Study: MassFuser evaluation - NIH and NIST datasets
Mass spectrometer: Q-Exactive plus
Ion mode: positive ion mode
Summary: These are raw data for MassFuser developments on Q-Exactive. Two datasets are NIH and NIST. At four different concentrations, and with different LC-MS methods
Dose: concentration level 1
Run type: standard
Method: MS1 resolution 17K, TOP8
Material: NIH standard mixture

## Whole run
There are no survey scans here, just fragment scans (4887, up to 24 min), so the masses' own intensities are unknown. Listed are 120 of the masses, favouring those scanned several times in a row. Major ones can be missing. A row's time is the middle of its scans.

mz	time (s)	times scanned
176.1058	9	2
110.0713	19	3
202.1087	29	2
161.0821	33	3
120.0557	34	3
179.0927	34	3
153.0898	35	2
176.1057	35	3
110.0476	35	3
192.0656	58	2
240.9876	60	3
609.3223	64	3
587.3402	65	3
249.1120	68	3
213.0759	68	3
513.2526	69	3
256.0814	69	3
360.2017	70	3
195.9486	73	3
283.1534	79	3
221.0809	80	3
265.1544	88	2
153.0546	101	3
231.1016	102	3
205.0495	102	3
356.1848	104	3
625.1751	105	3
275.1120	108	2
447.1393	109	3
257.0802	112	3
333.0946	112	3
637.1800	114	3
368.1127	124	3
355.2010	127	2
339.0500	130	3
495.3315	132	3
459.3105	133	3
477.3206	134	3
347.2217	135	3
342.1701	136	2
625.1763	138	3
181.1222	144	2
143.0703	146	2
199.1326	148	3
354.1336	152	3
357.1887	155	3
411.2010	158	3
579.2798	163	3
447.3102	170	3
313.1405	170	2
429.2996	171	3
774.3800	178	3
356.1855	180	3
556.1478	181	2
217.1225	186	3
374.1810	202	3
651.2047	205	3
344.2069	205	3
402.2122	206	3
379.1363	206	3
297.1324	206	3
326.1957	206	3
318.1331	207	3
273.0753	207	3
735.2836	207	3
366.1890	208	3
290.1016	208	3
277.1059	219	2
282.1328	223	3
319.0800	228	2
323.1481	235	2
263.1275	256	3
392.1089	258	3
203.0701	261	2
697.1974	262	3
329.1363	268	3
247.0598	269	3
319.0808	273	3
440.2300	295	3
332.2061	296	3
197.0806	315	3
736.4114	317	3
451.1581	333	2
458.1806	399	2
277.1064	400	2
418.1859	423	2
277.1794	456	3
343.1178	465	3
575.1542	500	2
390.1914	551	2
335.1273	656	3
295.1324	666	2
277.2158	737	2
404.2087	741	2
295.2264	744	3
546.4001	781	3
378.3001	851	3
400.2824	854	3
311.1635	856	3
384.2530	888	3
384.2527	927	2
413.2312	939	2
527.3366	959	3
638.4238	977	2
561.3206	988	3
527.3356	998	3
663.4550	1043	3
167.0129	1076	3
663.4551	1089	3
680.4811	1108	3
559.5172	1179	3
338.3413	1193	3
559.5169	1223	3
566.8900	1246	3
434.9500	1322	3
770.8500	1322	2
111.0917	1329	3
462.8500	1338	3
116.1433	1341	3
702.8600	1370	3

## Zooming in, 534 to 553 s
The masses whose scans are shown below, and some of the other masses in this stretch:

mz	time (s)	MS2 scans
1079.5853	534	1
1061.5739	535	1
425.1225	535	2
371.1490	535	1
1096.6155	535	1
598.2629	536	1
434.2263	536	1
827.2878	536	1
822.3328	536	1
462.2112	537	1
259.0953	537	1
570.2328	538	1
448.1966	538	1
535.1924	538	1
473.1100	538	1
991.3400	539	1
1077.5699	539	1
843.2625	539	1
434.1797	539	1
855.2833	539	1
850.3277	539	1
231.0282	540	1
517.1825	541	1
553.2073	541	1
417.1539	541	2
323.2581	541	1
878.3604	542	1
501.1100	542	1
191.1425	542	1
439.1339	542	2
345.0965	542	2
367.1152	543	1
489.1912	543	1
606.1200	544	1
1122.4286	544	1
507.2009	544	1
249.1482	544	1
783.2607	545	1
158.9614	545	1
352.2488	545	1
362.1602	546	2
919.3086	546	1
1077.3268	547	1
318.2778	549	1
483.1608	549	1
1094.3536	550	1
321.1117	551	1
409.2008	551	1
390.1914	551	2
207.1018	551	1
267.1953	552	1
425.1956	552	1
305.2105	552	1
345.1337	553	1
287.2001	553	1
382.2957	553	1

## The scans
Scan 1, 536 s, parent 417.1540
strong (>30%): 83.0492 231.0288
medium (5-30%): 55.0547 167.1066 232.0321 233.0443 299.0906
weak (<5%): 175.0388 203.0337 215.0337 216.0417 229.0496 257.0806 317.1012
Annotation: Level 2: [3-hydroxy-1-(4-methoxy-7-oxofuro[3,2-g]chromen-9-yl)oxy-3-methylbutan-2-yl] (E)-2-methylbut-2-enoate | C22H24O8 | [M+H]+ | CC=C(C)C(=O)OC(COc1c2occc2c(OC)c2ccc(=O)oc12)C(C)(C)O. Class: Phenylpropanoids and polyketides > Coumarins and derivatives.
Peaks:
- 55.0547: C4H7+ from *C(C)=CC
- 83.0492: C5H7O+ from *C(=O)C(C)=CC
- 167.1066: C10H15O2+
- 175.0388: C10H7O3+
- 203.0337: C11H7O4+
- 215.0337: C12H7O4+ from *c1c2occc2c(OC)c2ccc(=O)oc12
- 229.0496: C13H9O4+
- 231.0288: C12H7O5+ from *Oc1c2occc2c(OC)c2ccc(=O)oc12
- 233.0443: C12H9O5+ from *Oc1c2occc2c(OC)c2ccc(=O)oc12
- 257.0806: C15H13O4+
- 299.0906: C17H15O5+

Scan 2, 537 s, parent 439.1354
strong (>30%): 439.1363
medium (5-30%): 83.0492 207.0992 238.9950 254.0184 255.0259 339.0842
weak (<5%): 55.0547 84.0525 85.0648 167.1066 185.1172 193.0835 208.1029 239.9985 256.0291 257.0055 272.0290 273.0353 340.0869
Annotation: Ion formula C22H24NaO8+; adduct and structure open. Likely class: Coumarins and derivatives.
Peaks:
- 55.0547: C4H7+
- 83.0492: C5H7O+
- 185.1172: C10H17O3+
- 193.0835: C9H14NaO3+
- 207.0992: C10H16NaO3+
- 254.0184: C12H7NaO5+•
- 255.0259: C12H8NaO5+
- 339.0842: C17H16NaO6+
- 439.1363: precursor

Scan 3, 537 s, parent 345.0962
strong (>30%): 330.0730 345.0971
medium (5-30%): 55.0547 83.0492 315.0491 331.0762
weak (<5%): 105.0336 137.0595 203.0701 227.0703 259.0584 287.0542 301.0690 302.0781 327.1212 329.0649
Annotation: Likely Pachypodol, COc1cc(O)c2c(=O)c(OC)c(-c3ccc(O)c(OC)c3)oc2c1 or a close isomer (C18H16O7, [M+H]+). Likely class: Flavonoids.
Peaks:
- 55.0547: C4H7+
- 83.0492: C5H7O+
- 227.0703: C14H11O3+
- 315.0491: C16H11O7+ (loss of C2H6)
- 329.0649: C17H13O7+ (loss of CH4)
- 330.0730: C17H14O7+•
- 345.0971: precursor
Ranked candidates for C18H16O7 [M+H]+:
- Pachypodol, COc1cc(O)c2c(=O)c(OC)c(-c3ccc(O)c(OC)c3)oc2c1, p=0.39
- Ayanin, COc1cc(O)c2c(=O)c(OC)c(-c3ccc(OC)c(O)c3)oc2c1, p=0.14
- COc1ccc(-c2oc3cc(O)c(OC)cc3c(=O)c2OC)cc1O, p=0.03
- other, p=0.44

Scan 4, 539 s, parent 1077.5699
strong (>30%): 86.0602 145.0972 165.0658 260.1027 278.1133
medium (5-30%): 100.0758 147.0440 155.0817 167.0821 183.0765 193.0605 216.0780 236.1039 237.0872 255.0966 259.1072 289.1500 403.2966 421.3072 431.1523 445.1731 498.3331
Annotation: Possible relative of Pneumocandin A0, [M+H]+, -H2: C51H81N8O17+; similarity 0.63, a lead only. By mass alone: 155.0817 C7H11N2O2+, 145.0972 C6H13N2O2+, 100.0758 C5H10NO+, 86.0602 C4H8NO+.

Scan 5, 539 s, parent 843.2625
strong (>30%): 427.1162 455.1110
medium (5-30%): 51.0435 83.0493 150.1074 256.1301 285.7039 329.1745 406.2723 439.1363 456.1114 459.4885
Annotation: Best ion formula, uncertain: C46H44NaO14+.
Peaks:
- 83.0493: C5H7O+
- 329.1745: C20H25O4+

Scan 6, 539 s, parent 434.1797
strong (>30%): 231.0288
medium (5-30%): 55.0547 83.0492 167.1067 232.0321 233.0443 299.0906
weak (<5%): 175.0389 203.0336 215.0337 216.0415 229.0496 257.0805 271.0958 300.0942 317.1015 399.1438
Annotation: Comes out with scan 1, and together they fit one molecule, C22H24O8, as [M+H]+ there and [M+NH4]+ here. [3-hydroxy-1-(4-methoxy-7-oxofuro[3,2-g]chromen-9-yl)oxy-3-methylbutan-2-yl] (E)-2-methylbut-2-enoate, C22H24O8, [M+NH4]+, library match (level 2). SMILES CC=C(C)C(=O)OC(COc1c2occc2c(OC)c2ccc(=O)oc12)C(C)(C)O. Class: Coumarins and derivatives.
Peaks:
- 55.0547: C4H7+ from *C(C)=CC
- 83.0492: C5H7O+ from *C(=O)C(C)=CC
- 167.1067: C10H15O2+
- 215.0337: C12H7O4+ from *c1c2occc2c(OC)c2ccc(=O)oc12
- 229.0496: C13H9O4+
- 231.0288: C12H7O5+ from *Oc1c2occc2c(OC)c2ccc(=O)oc12
- 233.0443: C12H9O5+ from *Oc1c2occc2c(OC)c2ccc(=O)oc12
- 257.0805: C15H13O4+
- 271.0958: C16H15O4+
- 299.0906: C17H15O5+

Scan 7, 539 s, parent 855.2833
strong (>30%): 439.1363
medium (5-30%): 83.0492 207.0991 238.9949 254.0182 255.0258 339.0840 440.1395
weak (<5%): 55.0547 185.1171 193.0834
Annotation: Appears at about the same time as scan 1, and together they fit one molecule, C22H24O8, as [M+H]+ there and [2M+Na]+ here. So this ion is probably C44H48NaO16+.
Peaks:
- 83.0492: C5H7O+
- 207.0991: C10H16NaO3+
- 254.0182: C12H7NaO5+•
- 255.0258: C12H8NaO5+
- 339.0840: C17H16NaO6+

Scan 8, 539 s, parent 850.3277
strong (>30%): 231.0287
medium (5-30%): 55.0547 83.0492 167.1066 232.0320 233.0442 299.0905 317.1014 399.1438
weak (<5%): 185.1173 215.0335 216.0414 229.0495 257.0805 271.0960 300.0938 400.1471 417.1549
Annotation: Elutes with scan 1, and together they fit one molecule, C22H24O8, as [M+H]+ there and [2M+NH4]+ here. From this scan alone: [2M+NH4]+ of C22H24O8; best candidate, uncertain: CC=C(C)C(=O)OC(COc1c2occc2c(OC)c2ccc(=O)oc12)C(C)(C)O. Likely class: Coumarins and derivatives. Another ion of the same compound would help confirm this.
Peaks:
- 55.0547: C4H7+
- 83.0492: C5H7O+
- 167.1066: C10H15O2+
- 231.0287: C12H7O5+
- 233.0442: C12H9O5+
- 299.0905: C17H15O5+
- 317.1014: C17H17O6+
- 399.1438: C22H23O7+

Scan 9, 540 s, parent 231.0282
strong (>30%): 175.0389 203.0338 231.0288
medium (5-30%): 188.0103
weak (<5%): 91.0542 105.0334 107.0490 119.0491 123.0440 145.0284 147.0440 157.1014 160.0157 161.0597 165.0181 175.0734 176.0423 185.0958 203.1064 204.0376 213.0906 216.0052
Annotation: Ion formula C12H7O5+; adduct and structure open.
Peaks:
- 145.0284: C9H5O2+ (loss of C3H2O3)
- 147.0440: C9H7O2+ (loss of C3O3)
- 175.0389: C10H7O3+ (loss of C2O2)
- 203.0338: C11H7O4+ (loss of CO)
- 231.0288: precursor

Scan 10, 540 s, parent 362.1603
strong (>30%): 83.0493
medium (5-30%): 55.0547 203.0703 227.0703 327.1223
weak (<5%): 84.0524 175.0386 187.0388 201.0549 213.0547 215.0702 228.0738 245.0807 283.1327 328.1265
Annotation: Likely formula C19H20O6 ([M+NH4]+, ion C19H24NO6+). Likely class: Coumarins and derivatives.
Peaks:
- 55.0547: C4H7+
- 83.0493: C5H7O+
- 203.0703: C12H11O3+
- 227.0703: C14H11O3+
- 245.0807: C14H13O4+
- 327.1223: C19H19O5+ (loss of H2O + NH3)
Ranked candidates for C19H20O6 [M+NH4]+:
- CC=C(C)C(=O)OC1c2c(ccc3ccc(=O)oc23)OC1C(C)(C)O, p=0.07
- CC(C)=CC(=O)OC1C(O)c2c(ccc3ccc(=O)oc23)OC1(C)C, p=0.07
- CC(C)=CC(=O)OC1c2c(ccc3ccc(=O)oc23)OC(C)(C)C1O, p=0.04
- other, p=0.82

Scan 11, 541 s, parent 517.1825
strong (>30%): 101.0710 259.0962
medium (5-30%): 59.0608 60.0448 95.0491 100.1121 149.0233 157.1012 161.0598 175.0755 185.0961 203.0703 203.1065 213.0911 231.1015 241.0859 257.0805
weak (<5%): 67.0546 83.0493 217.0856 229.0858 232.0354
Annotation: Best ion formula, uncertain: C30H29O8+. Another ion of the same compound would help confirm this.
Peaks:
- 67.0546: C5H7+
- 83.0493: C5H7O+
- 95.0491: C6H7O+
- 149.0233: C8H5O3+
- 157.1012: C12H13+
- 161.0598: C10H9O2+
- 175.0755: C11H11O2+
- 185.0961: C13H13O+
- 203.0703: C12H11O3+
- 203.1065: C13H15O2+
- 213.0911: C14H13O2+
- 217.0856: C13H13O3+
- 229.0858: C14H13O3+
- 231.1015: C14H15O3+
- 241.0859: C15H13O3+
- 257.0805: C15H13O4+
- 259.0962: C15H15O4+

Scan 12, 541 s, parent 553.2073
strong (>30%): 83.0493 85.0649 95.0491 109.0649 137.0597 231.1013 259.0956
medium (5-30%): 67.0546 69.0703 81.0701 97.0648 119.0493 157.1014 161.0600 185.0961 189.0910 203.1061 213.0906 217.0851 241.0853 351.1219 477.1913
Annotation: Ion formula C30H33O10+; adduct and structure open.
Peaks:
- 67.0546: C5H7+
- 69.0703: C5H9+
- 81.0701: C6H9+
- 83.0493: C5H7O+
- 85.0649: C5H9O+
- 95.0491: C6H7O+
- 97.0648: C6H9O+
- 109.0649: C7H9O+
- 119.0493: C8H7O+
- 137.0597: C8H9O2+
- 157.1014: C12H13+
- 161.0600: C10H9O2+
- 185.0961: C13H13O+
- 189.0910: C12H13O2+
- 203.1061: C13H15O2+
- 213.0906: C14H13O2+
- 217.0851: C13H13O3+
- 231.1013: C14H15O3+
- 241.0853: C15H13O3+
- 259.0956: C15H15O4+
- 351.1219: C21H19O5+
- 477.1913: C28H29O7+ (loss of C2H4O3)

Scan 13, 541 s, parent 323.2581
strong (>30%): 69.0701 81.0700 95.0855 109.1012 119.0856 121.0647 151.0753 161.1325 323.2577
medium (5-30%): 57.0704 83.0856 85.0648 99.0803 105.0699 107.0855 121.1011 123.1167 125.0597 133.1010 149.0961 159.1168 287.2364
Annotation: Ion formula C20H35O3+; adduct and structure open.
Peaks:
- 57.0704: C4H9+
- 69.0701: C5H9+
- 81.0700: C6H9+
- 83.0856: C6H11+
- 85.0648: C5H9O+
- 95.0855: C7H11+
- 99.0803: C6H11O+
- 105.0699: C8H9+
- 107.0855: C8H11+
- 109.1012: C8H13+
- 119.0856: C9H11+
- 121.0647: C8H9O+
- 121.1011: C9H13+
- 123.1167: C9H15+
- 125.0597: C7H9O2+
- 133.1010: C10H13+
- 149.0961: C10H13O+
- 151.0753: C9H11O2+
- 159.1168: C12H15+
- 161.1325: C12H17+
- 287.2364: C20H31O+ (loss of 2 H2O)
- 323.2577: precursor

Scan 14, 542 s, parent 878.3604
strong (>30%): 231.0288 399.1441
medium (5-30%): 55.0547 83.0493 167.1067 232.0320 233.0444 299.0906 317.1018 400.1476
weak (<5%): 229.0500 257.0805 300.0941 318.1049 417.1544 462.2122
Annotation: Likely formula C23H26O8 ([2M+NH4]+, ion C46H56NO16+). Another ion of the same compound would help confirm this.
Peaks:
- 55.0547: C4H7+
- 83.0493: C5H7O+
- 167.1067: C10H15O2+
- 231.0288: C12H7O5+
- 233.0444: C12H9O5+
- 299.0906: C17H15O5+
- 317.1018: C17H17O6+
- 399.1441: C22H23O7+
- 462.2122: C24H32NO8+

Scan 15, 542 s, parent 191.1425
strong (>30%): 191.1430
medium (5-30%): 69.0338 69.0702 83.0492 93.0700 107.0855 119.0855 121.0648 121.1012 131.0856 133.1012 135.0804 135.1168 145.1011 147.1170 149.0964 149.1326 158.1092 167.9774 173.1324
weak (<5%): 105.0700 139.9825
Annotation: Likely formula C13H18O ([M+H]+, ion C13H19O+). Likely class: Organooxygen compounds.
Peaks:
- 69.0338: C4H5O+
- 69.0702: C5H9+
- 83.0492: C5H7O+
- 93.0700: C7H9+ (loss of C6H10O)
- 105.0700: C8H9+ (loss of C5H10O)
- 107.0855: C8H11+ (loss of C5H8O)
- 119.0855: C9H11+ (loss of C4H8O)
- 121.0648: C8H9O+ (loss of C5H10)
- 121.1012: C9H13+ (loss of C4H6O)
- 131.0856: C10H11+ (loss of C3H8O)
- 133.1012: C10H13+ (loss of C3H6O)
- 135.0804: C9H11O+ (loss of C4H8)
- 135.1168: C10H15+ (loss of C3H4O)
- 145.1011: C11H13+ (loss of C2H6O)
- 147.1170: C11H15+ (loss of C2H4O)
- 149.0964: C10H13O+ (loss of C3H6)
- 149.1326: C11H17+ (loss of C2H2O)
- 158.1092: C12H14+•
- 173.1324: C13H17+ (loss of H2O)
- 191.1430: precursor
Ranked candidates for C13H18O [M+H]+:
- 4-[(E)-but-2-enylidene]-3,5,5-trimethylcyclohex-2-en-1-one, CC=CC=C1C(C)=CC(=O)CC1(C)C, p=0.28
- Damascenone, CC=CC(=O)C1=C(C)C=CCC1(C)C, p=0.26
- 1,5,9-trimethylbicyclo[4.3.1]deca-4,8-dien-3-one, CC1=CC(=O)CC2(C)CC1CC=C2C, p=0.04
- 4,8,8a-trimethyl-1,4a,5,6-tetrahydronaphthalen-2-one, CC1=CC(=O)CC2(C)C(C)=CCCC12, p=0.04
- 5,5,7-trimethyl-3,4,4a,6-tetrahydronaphthalen-2-one, CC1=CC2=CC(=O)CCC2C(C)(C)C1, p=0.03
- other, p=0.35

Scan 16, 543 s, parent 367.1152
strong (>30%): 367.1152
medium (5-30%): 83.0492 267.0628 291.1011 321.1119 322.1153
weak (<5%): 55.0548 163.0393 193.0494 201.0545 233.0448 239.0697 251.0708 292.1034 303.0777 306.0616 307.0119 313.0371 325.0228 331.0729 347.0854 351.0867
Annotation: Best ion formula, uncertain: C19H20NaO6+.

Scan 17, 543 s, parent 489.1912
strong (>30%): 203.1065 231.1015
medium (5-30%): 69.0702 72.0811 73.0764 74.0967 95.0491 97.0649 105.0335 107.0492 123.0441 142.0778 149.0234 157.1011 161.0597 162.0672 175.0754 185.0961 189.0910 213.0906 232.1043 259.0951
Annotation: Best ion formula, uncertain: C29H29O7+.
Peaks:
- 69.0702: C5H9+
- 95.0491: C6H7O+
- 97.0649: C6H9O+
- 105.0335: C7H5O+
- 107.0492: C7H7O+
- 123.0441: C7H7O2+
- 149.0234: C8H5O3+
- 157.1011: C12H13+
- 161.0597: C10H9O2+
- 175.0754: C11H11O2+
- 185.0961: C13H13O+
- 189.0910: C12H13O2+
- 203.1065: C13H15O2+
- 213.0906: C14H13O2+
- 231.1015: C14H15O3+
- 259.0951: C15H15O4+

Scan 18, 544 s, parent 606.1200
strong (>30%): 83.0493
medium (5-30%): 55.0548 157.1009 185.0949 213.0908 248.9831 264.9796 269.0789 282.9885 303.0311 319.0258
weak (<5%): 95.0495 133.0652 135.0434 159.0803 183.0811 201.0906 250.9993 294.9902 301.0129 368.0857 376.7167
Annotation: By mass alone: 157.1009 C12H13+, 83.0493 C5H7O+, 55.0548 C4H7+.

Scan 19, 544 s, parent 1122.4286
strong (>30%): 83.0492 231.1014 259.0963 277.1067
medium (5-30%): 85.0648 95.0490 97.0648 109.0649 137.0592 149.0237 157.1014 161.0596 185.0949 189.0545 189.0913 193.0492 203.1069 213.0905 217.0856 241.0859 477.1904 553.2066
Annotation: Likely CC(C)=CC(O)C12OC1C(=O)C1=C(C2=O)C2OC(C)C1C1C(C)OC=C3C(=O)C4(C(O)C=C(C)C)OC4C(=O)C321 or a close isomer (C30H32O10, [2M+NH4]+). Another ion of the same compound would help confirm this.
Peaks:
- 83.0492: C5H7O+
- 85.0648: C5H9O+
- 95.0490: C6H7O+
- 97.0648: C6H9O+
- 109.0649: C7H9O+
- 137.0592: C8H9O2+
- 149.0237: C8H5O3+
- 157.1014: C12H13+
- 161.0596: C10H9O2+
- 189.0545: C11H9O3+
- 189.0913: C12H13O2+
- 193.0492: C10H9O4+
- 203.1069: C13H15O2+
- 213.0905: C14H13O2+
- 217.0856: C13H13O3+
- 231.1014: C14H15O3+
- 241.0859: C15H13O3+
- 259.0963: C15H15O4+
- 277.1067: C15H17O5+
- 477.1904: C28H29O7+

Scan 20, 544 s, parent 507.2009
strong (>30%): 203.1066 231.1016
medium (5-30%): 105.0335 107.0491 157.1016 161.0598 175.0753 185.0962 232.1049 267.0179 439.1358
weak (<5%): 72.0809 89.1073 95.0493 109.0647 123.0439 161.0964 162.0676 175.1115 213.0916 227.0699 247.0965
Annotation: Likely formula C29H30O8 ([M+H]+, ion C29H31O8+).
Peaks:
- 105.0335: C7H5O+
- 107.0491: C7H7O+
- 123.0439: C7H7O2+
- 157.1016: C12H13+
- 161.0598: C10H9O2+
- 175.0753: C11H11O2+
- 185.0962: C13H13O+
- 203.1066: C13H15O2+
- 231.1016: C14H15O3+
- 247.0965: C14H15O4+

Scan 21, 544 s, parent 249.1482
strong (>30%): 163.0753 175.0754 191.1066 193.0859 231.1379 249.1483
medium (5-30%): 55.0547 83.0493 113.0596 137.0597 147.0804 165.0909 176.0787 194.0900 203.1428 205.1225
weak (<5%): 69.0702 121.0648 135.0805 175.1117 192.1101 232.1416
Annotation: Ion formula C15H21O3+; adduct and structure open.
Peaks:
- 55.0547: C4H7+
- 69.0702: C5H9+
- 83.0493: C5H7O+
- 113.0596: C6H9O2+
- 135.0805: C9H11O+
- 137.0597: C8H9O2+
- 147.0804: C10H11O+
- 163.0753: C10H11O2+ (loss of C5H10O)
- 165.0909: C10H13O2+ (loss of C5H8O)
- 175.0754: C11H11O2+ (loss of C4H10O)
- 191.1066: C12H15O2+ (loss of C3H6O)
- 193.0859: C11H13O3+ (loss of C4H8)
- 203.1428: C14H19O+ (loss of CH2O2)
- 205.1225: C13H17O2+ (loss of C2H4O)
- 231.1379: C15H19O2+ (loss of H2O)
- 249.1483: precursor

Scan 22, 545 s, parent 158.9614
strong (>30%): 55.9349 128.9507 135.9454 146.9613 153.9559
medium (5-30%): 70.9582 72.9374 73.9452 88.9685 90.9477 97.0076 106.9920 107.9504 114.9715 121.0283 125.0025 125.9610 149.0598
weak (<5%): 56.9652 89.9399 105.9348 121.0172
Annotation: Likely salt cluster ion.

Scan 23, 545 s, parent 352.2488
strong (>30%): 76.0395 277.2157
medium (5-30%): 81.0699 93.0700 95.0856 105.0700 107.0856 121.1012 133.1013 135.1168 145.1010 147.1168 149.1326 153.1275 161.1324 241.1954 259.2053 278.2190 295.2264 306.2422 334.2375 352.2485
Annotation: Ion formula C20H34NO4+; adduct and structure open. Likely class: Carboxylic acids and derivatives.
Peaks:
- 76.0395: C2H6NO2+
- 81.0699: C6H9+
- 93.0700: C7H9+
- 95.0856: C7H11+
- 105.0700: C8H9+
- 107.0856: C8H11+
- 121.1012: C9H13+
- 133.1013: C10H13+
- 135.1168: C10H15+
- 145.1010: C11H13+
- 147.1168: C11H15+
- 149.1326: C11H17+
- 153.1275: C10H17O+
- 161.1324: C12H17+
- 241.1954: C18H25+
- 259.2053: C18H27O+ (loss of C2H7NO3)
- 277.2157: C18H29O2+ (loss of C2H5NO2)
- 295.2264: C18H31O3+ (loss of C2H3NO)
- 306.2422: C19H32NO2+ (loss of CH2O2)
- 334.2375: C20H32NO3+ (loss of H2O)
- 352.2485: precursor

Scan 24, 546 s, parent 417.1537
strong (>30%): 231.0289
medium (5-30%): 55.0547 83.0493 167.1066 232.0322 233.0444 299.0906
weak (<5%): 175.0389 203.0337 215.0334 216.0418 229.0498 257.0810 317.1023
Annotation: Level 2: [3-hydroxy-1-(4-methoxy-7-oxofuro[3,2-g]chromen-9-yl)oxy-3-methylbutan-2-yl] (E)-2-methylbut-2-enoate | C22H24O8 | [M+H]+ | O(CC(OC(=O)C(C)=CC)C(C)(C)O)c1c2occc2c(OC)c2ccc(=O)oc12.
Peaks:
- 55.0547: C4H7+ from *C(C)=CC
- 83.0493: C5H7O+ from *C(=O)C(C)=CC
- 167.1066: C10H15O2+
- 175.0389: C10H7O3+
- 203.0337: C11H7O4+
- 215.0334: C12H7O4+ from *c1c2occc2c(OC)c2ccc(=O)oc12
- 229.0498: C13H9O4+
- 231.0289: C12H7O5+ from *Oc1c2occc2c(OC)c2ccc(=O)oc12
- 233.0444: C12H9O5+ from *Oc1c2occc2c(OC)c2ccc(=O)oc12
- 257.0810: C15H13O4+
- 299.0906: C17H15O5+

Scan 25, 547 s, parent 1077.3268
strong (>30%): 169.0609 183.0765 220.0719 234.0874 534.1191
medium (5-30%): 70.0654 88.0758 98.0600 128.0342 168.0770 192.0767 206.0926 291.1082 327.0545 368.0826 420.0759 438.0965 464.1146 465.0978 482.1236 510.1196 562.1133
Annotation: Level 3: C48H48N14O14S | [M+H]+ | Berninamycin C or isomer | OC1=NC(=C)C(O)=NC(=C)c2nc(co2)-c2nc(C(=O)NC(=C)C(=N)O)ccc2-c2nc(cs2)C(O)=NC(C(C)O)C(O)=NC(=CC)c2nc(c(C)o2)C(O)=NC(=C)C(O)=NC(C(C)(C)O)C(O)=NC(=C)c2nc1c(C)o2.
Peaks:
- 88.0758: C4H10NO+
- 98.0600: C5H8NO+
- 128.0342: C5H6NO3+
- 169.0609: C7H9N2O3+

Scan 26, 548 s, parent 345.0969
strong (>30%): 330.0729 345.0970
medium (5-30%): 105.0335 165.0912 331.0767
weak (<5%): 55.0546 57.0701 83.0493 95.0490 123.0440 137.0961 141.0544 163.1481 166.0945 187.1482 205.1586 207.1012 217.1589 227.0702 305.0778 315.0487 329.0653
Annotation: Likely Pachypodol, COc1cc(O)c2c(=O)c(OC)c(-c3ccc(O)c(OC)c3)oc2c1 or a close isomer (C18H16O7, [M+H]+). Likely class: Flavonoids.
Peaks:
- 83.0493: C5H7O+
- 105.0335: C7H5O+
- 123.0440: C7H7O2+
- 165.0912: C10H13O2+
- 315.0487: C16H11O7+ (loss of C2H6)
- 329.0653: C17H13O7+ (loss of CH4)
- 330.0729: C17H14O7+•
- 345.0970: precursor
Ranked candidates for C18H16O7 [M+H]+:
- Pachypodol, COc1cc(O)c2c(=O)c(OC)c(-c3ccc(O)c(OC)c3)oc2c1, p=0.48
- Ayanin, COc1cc(O)c2c(=O)c(OC)c(-c3ccc(OC)c(O)c3)oc2c1, p=0.14
- other, p=0.38

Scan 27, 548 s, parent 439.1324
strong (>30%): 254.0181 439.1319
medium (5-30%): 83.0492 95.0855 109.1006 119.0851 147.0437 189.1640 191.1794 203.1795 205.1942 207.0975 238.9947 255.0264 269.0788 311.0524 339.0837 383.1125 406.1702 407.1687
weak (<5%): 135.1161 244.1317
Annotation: By mass alone: 135.1161 C10H15+, 119.0851 C9H11+, 109.1006 C8H13+, 95.0855 C7H11+, 83.0492 C5H7O+.

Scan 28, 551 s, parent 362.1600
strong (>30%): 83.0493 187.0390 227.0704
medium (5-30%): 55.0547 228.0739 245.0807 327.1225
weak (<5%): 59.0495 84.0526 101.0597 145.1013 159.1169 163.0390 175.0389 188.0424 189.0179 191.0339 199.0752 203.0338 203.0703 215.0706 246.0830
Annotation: Likely formula C19H20O6 ([M+NH4]+, ion C19H24NO6+). Likely class: Coumarins and derivatives.
Peaks:
- 55.0547: C4H7+
- 83.0493: C5H7O+
- 187.0390: C11H7O3+
- 227.0704: C14H11O3+
- 245.0807: C14H13O4+
- 327.1225: C19H19O5+ (loss of H2O + NH3)
Ranked candidates for C19H20O6 [M+NH4]+:
- CC=C(C)C(=O)OC1c2c(ccc3ccc(=O)oc23)OC1C(C)(C)O, p=0.07
- CC(C)=CC(=O)OC1C(O)c2c(ccc3ccc(=O)oc23)OC1(C)C, p=0.07
- CC(C)=CC(=O)OC1c2c(ccc3ccc(=O)oc23)OC(C)(C)C1O, p=0.04
- other, p=0.82

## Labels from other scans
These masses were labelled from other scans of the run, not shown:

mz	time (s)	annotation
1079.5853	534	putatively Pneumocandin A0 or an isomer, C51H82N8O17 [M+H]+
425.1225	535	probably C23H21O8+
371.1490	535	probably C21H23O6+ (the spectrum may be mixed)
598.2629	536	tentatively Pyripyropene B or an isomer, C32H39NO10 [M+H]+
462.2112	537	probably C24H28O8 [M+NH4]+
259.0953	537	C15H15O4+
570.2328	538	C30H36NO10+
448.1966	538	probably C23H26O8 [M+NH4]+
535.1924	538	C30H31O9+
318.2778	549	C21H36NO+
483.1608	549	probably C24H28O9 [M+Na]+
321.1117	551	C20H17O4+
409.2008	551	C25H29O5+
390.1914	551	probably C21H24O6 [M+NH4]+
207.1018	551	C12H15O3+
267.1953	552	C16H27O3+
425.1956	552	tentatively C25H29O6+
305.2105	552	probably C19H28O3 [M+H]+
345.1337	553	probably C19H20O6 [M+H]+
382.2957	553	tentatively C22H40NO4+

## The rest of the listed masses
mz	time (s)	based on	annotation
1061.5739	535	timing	probably [M+H-H2O]+ of the molecule that gives 1079.5853 (putatively Pneumocandin A0 or an isomer)
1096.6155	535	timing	probably [M+NH4]+ of the molecule that gives 1079.5853 (putatively Pneumocandin A0 or an isomer)
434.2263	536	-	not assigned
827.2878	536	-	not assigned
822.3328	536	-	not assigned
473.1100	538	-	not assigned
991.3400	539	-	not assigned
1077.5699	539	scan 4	not assigned
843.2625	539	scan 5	tentatively C46H44NaO14+
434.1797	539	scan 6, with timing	probably [M+NH4]+ of the molecule that gives 417.1539 (C22H24O8)
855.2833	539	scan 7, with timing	probably [2M+Na]+ of the molecule that gives 417.1539 (C22H24O8)
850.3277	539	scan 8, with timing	tentatively CC=C(C)C(=O)OC(COc1c2occc2c(OC)c2ccc(=O)oc12)C(C)(C)O, C22H24O8 [2M+NH4]+, though it may just be [2M+NH4]+ of the molecule that gives 417.1539 (C22H24O8)
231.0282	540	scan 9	C12H7O5+
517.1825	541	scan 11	tentatively C30H29O8+
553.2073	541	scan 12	C30H33O10+
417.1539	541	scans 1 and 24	putatively [3-hydroxy-1-(4-methoxy-7-oxofuro[3,2-g]chromen-9-yl)oxy-3-methylbutan-2-yl] (E)-2-methylbut-2-enoate, C22H24O8 [M+H]+
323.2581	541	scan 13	C20H35O3+
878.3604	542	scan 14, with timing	probably [2M+NH4]+ of the molecule that gives 448.1966 (C23H26O8)
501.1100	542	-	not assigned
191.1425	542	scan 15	probably C13H18O [M+H]+
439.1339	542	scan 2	C22H24NaO8+
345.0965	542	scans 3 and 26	likely Pachypodol or an isomer, C18H16O7 [M+H]+
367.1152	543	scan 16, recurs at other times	tentatively C19H20NaO6+ (perhaps background, or a peak's tail)
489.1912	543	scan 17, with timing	probably [M+H-H2O]+ of the molecule that gives 507.2009 (C29H30O8)
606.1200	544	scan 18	not assigned
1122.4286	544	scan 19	likely CC(C)=CC(O)C12OC1C(=O)C1=C(C2=O)C2OC(C)C1C1C(C)OC=C3C(=O)C4(C(O)C=C(C)C)OC4C(=O)C321 or an isomer, C30H32O10 [2M+NH4]+
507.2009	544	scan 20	probably C29H30O8 [M+H]+
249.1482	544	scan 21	C15H21O3+
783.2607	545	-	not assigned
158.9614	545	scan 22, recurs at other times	probably a salt cluster ion (perhaps background, or a peak's tail)
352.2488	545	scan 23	C20H34NO4+
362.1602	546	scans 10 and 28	probably C19H20O6 [M+NH4]+
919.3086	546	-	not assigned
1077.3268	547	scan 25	tentatively Berninamycin C or an isomer, C48H48N14O14S [M+H]+
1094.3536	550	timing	probably [M+NH4]+ of the molecule that gives 1077.3268 (tentatively Berninamycin C or an isomer)
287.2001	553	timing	probably [M+H-H2O]+ of the molecule that gives 305.2105 (C19H28O3)

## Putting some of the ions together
- At 534 s, 3 masses probably come from one molecule, putatively Pneumocandin A0 or an isomer (C51H82N8O17): 1079.5853 [M+H]+, 1096.6155 [M+NH4]+ and 1061.5739 [M+H-H2O]+.
- At 538 s, 2 masses probably come from one molecule, C23H26O8: 448.1966 [M+NH4]+ and 878.3604 [2M+NH4]+.
- At 541 s, 3 masses probably come from one molecule, putatively [3-hydroxy-1-(4-methoxy-7-oxofuro[3,2-g]chromen-9-yl)oxy-3-methylbutan-2-yl] (E)-2-methylbut-2-enoate (C22H24O8): 417.1539 [M+H]+, 434.1797 [M+NH4]+ and 855.2833 [2M+Na]+.
- At 544 s, 2 masses probably come from one molecule, C29H30O8: 507.2009 [M+H]+ and 489.1912 [M+H-H2O]+.
- At 547 s, 2 masses probably come from one molecule, tentatively Berninamycin C or an isomer (C48H48N14O14S): 1077.3268 [M+H]+ and 1094.3536 [M+NH4]+.
- At 552 s, 2 masses probably come from one molecule, C19H28O3: 305.2105 [M+H]+ and 287.2001 [M+H-H2O]+.